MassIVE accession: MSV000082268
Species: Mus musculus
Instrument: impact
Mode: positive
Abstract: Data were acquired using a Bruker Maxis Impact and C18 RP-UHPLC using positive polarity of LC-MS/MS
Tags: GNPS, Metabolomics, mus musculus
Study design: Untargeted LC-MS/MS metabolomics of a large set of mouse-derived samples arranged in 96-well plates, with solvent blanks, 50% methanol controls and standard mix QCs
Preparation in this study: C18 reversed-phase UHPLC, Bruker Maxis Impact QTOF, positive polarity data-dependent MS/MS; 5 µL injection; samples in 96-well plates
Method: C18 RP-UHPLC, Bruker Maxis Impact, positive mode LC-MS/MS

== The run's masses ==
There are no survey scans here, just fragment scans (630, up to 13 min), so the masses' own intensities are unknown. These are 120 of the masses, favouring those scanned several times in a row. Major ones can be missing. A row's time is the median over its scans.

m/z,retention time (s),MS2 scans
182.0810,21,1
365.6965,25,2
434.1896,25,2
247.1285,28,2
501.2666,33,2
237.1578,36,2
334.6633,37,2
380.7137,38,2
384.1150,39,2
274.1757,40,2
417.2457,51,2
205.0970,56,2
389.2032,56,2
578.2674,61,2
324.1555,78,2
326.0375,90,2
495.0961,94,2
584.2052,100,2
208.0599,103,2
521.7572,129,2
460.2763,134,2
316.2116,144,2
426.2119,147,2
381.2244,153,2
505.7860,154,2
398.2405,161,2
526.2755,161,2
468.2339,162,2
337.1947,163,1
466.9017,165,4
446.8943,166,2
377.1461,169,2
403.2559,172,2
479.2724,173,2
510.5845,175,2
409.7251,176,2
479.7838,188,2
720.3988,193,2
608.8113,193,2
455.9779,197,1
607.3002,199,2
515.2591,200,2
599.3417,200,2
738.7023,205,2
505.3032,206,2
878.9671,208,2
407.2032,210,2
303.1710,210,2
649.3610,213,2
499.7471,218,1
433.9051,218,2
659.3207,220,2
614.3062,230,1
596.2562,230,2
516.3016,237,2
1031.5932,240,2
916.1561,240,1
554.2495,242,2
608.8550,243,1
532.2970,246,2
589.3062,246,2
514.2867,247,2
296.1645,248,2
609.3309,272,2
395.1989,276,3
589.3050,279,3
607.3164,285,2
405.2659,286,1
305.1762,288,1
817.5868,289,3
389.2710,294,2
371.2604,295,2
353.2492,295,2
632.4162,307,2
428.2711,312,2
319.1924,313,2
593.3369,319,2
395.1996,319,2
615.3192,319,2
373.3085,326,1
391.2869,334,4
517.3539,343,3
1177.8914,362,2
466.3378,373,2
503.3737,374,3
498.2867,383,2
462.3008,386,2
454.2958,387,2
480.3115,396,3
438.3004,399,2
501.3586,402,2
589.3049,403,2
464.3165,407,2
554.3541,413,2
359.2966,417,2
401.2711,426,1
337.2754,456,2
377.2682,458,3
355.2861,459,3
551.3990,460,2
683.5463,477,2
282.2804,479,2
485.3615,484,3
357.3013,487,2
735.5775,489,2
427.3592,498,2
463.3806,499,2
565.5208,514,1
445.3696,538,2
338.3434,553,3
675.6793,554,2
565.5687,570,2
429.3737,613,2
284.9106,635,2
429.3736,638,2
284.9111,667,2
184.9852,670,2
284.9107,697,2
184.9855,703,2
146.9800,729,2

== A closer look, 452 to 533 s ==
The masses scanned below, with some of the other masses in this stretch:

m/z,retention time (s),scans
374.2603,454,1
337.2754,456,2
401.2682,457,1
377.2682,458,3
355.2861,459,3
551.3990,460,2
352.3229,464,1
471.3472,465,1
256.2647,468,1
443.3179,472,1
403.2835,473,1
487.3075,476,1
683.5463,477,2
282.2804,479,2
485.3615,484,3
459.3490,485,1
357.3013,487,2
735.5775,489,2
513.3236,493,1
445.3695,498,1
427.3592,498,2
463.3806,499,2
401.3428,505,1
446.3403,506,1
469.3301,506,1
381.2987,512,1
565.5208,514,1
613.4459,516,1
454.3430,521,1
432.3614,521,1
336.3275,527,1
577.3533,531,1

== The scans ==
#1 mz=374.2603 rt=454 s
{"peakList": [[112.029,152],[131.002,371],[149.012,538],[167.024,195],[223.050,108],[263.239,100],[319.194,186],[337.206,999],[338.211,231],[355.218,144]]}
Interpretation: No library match. No formula scored well.

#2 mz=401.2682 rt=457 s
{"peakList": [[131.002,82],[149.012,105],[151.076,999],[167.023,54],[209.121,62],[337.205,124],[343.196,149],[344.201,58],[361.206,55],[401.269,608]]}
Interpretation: A weak lead: MG 20:4, C23H38O4, [M+Na]+. Another ion of the same compound would help confirm this. Estimated probability 0.89.
Annotated peaks: 401.269 C23H38NaO4+ (precursor); 151.076 C9H11O2+

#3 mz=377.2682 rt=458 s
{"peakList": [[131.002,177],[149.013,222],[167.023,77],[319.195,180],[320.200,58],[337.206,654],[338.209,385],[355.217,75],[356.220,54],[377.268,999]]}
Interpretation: Best ion formula, uncertain: C21H38NaO4+. Another ion of the same compound would help confirm this. Much of the strong signal is not assigned to this ion.

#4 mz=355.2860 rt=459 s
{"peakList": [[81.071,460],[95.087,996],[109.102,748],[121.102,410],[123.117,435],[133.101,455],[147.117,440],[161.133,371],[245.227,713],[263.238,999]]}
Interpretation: C21H39O4+; most likely C21H38O4 as [M+H]+. No structure assigned. Estimated probability 0.96.
Annotated peaks: 263.238 C18H31O+ (C3H8O3 lost); 245.227 C18H29+; 161.133 C12H17+; 147.117 C11H15+; 133.101 C10H13+; 123.117 C9H15+; 121.102 C9H13+; 109.102 C8H13+; 95.087 C7H11+; 81.071 C6H9+

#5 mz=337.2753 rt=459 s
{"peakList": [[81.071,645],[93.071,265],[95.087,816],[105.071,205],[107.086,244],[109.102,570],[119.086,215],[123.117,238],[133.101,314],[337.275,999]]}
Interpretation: Appears at about the same time as scan 4, and the two masses fit one molecule, C21H38O4, as [M+H]+ there and [M+H-H2O]+ here. A weak lead: MG 18:2, C21H38O4, [M+H-H2O]+. Estimated probability 0.58.
Annotated peaks: 337.275 C21H37O3+ (precursor); 133.101 C10H13+; 123.117 C9H15+; 119.086 C9H11+; 109.102 C8H13+; 107.086 C8H11+; 105.071 C8H9+; 95.087 C7H11+; 93.071 C7H9+; 81.071 C6H9+

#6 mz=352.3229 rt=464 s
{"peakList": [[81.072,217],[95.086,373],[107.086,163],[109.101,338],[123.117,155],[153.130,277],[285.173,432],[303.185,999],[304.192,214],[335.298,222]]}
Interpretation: Best ion formula, uncertain: C22H42NO2+. This scan alone may not settle the call. Much of the strong signal is not assigned to this ion.

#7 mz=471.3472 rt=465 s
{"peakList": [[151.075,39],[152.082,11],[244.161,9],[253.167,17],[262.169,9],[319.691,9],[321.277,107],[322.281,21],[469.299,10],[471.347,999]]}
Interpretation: Best ion formula, uncertain: C28H48NaO4+. This scan alone may not settle the call. Estimated probability 0.83.
Annotated peaks: 471.347 C28H48NaO4+ (precursor); 321.277 C19H38NaO2+; 151.075 C9H11O2+

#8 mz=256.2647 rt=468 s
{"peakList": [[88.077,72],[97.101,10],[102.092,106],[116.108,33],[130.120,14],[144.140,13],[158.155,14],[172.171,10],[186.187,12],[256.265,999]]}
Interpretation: C16H34NO+; most likely C16H33NO as [M+H]+. No structure assigned. Estimated probability 0.95. Class: Fatty Acyls.
Possible structures for C16H33NO [M+H]+ (probability): Palmitamide, CCCCCCCCCCCCCCCC(N)=O: 0.10; N,N-dimethyltetradecanamide, CCCCCCCCCCCCCC(=O)N(C)C: 0.05; N-methylpentadecanamide, CCCCCCCCCCCCCCC(=O)NC: 0.04; something else: 0.81
Annotated peaks: 256.265 C16H34NO+ (precursor); 186.187 C11H24NO+ (C5H10 lost); 172.171 C10H22NO+ (C6H12 lost); 158.155 C9H20NO+ (C7H14 lost); 144.140 C8H18NO+; 116.108 C6H14NO+; 102.092 C5H12NO+; 97.101 C7H13+; 88.077 C4H10NO+

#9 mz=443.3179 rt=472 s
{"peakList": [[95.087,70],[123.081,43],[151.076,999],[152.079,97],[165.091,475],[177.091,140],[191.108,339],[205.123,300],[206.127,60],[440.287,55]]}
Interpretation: Tentatively CC(=CCCC1(C)CCc2c(C)c(O)cc(C)c2O1)CCC=C(C)CCCC(C)C(=O)O or a related isomer (C28H42O4, [M+H]+). Estimated probability 0.52. Class: Prenol lipids.
Possible structures for C28H42O4 [M+H]+ (probability): CC(=CCCC1(C)CCc2c(C)c(O)cc(C)c2O1)CCC=C(C)CCCC(C)C(=O)O: 0.08; COc1cc(C)c2c(c1)CCC(C)(CCC=C(C)CCC=C(C)CCCC(C)C(=O)O)O2: 0.08; CC(=CCCC1(C)CCc2cc(O)c(C)c(C)c2O1)CCC=C(C)CCCC(C)C(=O)O (in silico): 0.07; COC(=O)C(C)CCCC(C)=CCCC(C)=CCCC1(C)CCc2cc(O)cc(C)c2O1: 0.04; something else: 0.73
Annotated peaks: 205.123 C13H17O2+; 191.108 C12H15O2+; 177.091 C11H13O2+; 165.091 C10H13O2+; 151.076 C9H11O2+; 123.081 C8H11O+; 95.087 C7H11+

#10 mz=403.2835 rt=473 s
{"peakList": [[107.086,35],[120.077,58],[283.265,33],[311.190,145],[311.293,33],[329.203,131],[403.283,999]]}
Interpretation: Best ion formula, uncertain: C23H40NaO4+. Another ion of the same compound would help confirm this.

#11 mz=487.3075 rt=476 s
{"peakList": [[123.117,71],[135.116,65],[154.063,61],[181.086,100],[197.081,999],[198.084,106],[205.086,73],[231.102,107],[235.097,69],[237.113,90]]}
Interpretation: Best ion formula, uncertain: C29H43O6+. Estimated probability 0.75.
Annotated peaks: 237.113 C13H17O4+; 235.097 C13H15O4+; 231.102 C14H15O3+; 205.086 C12H13O3+; 197.081 C10H13O4+; 181.086 C10H13O3+; 135.116 C10H15+; 123.117 C9H15+

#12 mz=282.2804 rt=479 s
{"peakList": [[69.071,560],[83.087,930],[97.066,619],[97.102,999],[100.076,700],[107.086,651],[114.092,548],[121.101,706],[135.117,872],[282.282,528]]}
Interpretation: A weak lead: FA 18:1 amide, C18H35NO, [M+H]+. Estimated probability 0.51.
Annotated peaks: 282.282 C18H36NO+ (precursor); 135.117 C10H15+; 121.101 C9H13+; 114.092 C6H12NO+; 107.086 C8H11+; 100.076 C5H10NO+; 97.102 C7H13+; 97.066 C6H9O+; 83.087 C6H11+; 69.071 C5H9+

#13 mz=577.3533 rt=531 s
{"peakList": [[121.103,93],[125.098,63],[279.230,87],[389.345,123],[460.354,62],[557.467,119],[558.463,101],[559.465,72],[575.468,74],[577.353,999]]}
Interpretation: Best ion formula, uncertain: C34H50NaO6+. Another ion of the same compound would help confirm this.

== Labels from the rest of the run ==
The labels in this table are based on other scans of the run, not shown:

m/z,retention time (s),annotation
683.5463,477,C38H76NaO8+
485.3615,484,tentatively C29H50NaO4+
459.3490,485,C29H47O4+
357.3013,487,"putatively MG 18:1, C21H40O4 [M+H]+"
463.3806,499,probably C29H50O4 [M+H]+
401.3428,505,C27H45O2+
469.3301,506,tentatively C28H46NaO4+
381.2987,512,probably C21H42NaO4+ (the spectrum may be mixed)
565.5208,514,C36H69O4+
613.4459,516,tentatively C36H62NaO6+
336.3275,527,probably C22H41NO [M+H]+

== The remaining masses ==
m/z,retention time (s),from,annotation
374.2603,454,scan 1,unassigned
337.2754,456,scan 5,"tentatively MG 18:2, C21H38O4 [M+H-H2O]+"
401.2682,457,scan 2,"tentatively MG 20:4, C23H38O4 [M+Na]+"
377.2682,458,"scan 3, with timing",probably [M+Na]+ of the molecule that gives 337.2754 (tentatively MG 18:2)
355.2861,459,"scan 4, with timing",probably [M+H]+ of the molecule that gives 337.2754 (tentatively MG 18:2)
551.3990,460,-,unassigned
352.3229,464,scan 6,tentatively C22H42NO2+ (the spectrum may be mixed)
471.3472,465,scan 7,tentatively C28H48NaO4+
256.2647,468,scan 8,probably C16H33NO [M+H]+
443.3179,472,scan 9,"tentatively CC(=CCCC1(C)CCc2c(C)c(O)cc(C)c2O1)CCC=C(C)CCCC(C)C(=O)O or an isomer, C28H42O4 [M+H]+"
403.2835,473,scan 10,tentatively C23H40NaO4+
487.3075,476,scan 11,tentatively C29H43O6+
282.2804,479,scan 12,"tentatively FA 18:1 amide, C18H35NO [M+H]+, usually a lab contaminant"
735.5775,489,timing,probably [2M+Na]+ of the molecule that gives 357.3013 (putatively MG 18:1)
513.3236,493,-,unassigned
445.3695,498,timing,probably [M+H-H2O]+ of the molecule that gives 463.3806 (C29H50O4)
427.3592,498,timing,probably [M+H-2H2O]+ of the molecule that gives 463.3806 (C29H50O4)
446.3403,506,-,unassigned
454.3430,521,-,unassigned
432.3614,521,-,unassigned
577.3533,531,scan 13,tentatively C34H50NaO6+

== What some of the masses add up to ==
- At 456 s, 3 masses probably come from one molecule, tentatively MG 18:2 (C21H38O4): 337.2754 [M+H-H2O]+, 355.2861 [M+H]+ and 377.2682 [M+Na]+.
- At 487 s, 2 masses probably come from one molecule, putatively MG 18:1 (C21H40O4): 357.3013 [M+H]+ and 735.5775 [2M+Na]+.
- At 499 s, 3 masses probably come from one molecule, C29H50O4: 463.3806 [M+H]+, 445.3695 [M+H-H2O]+ and 427.3592 [M+H-2H2O]+.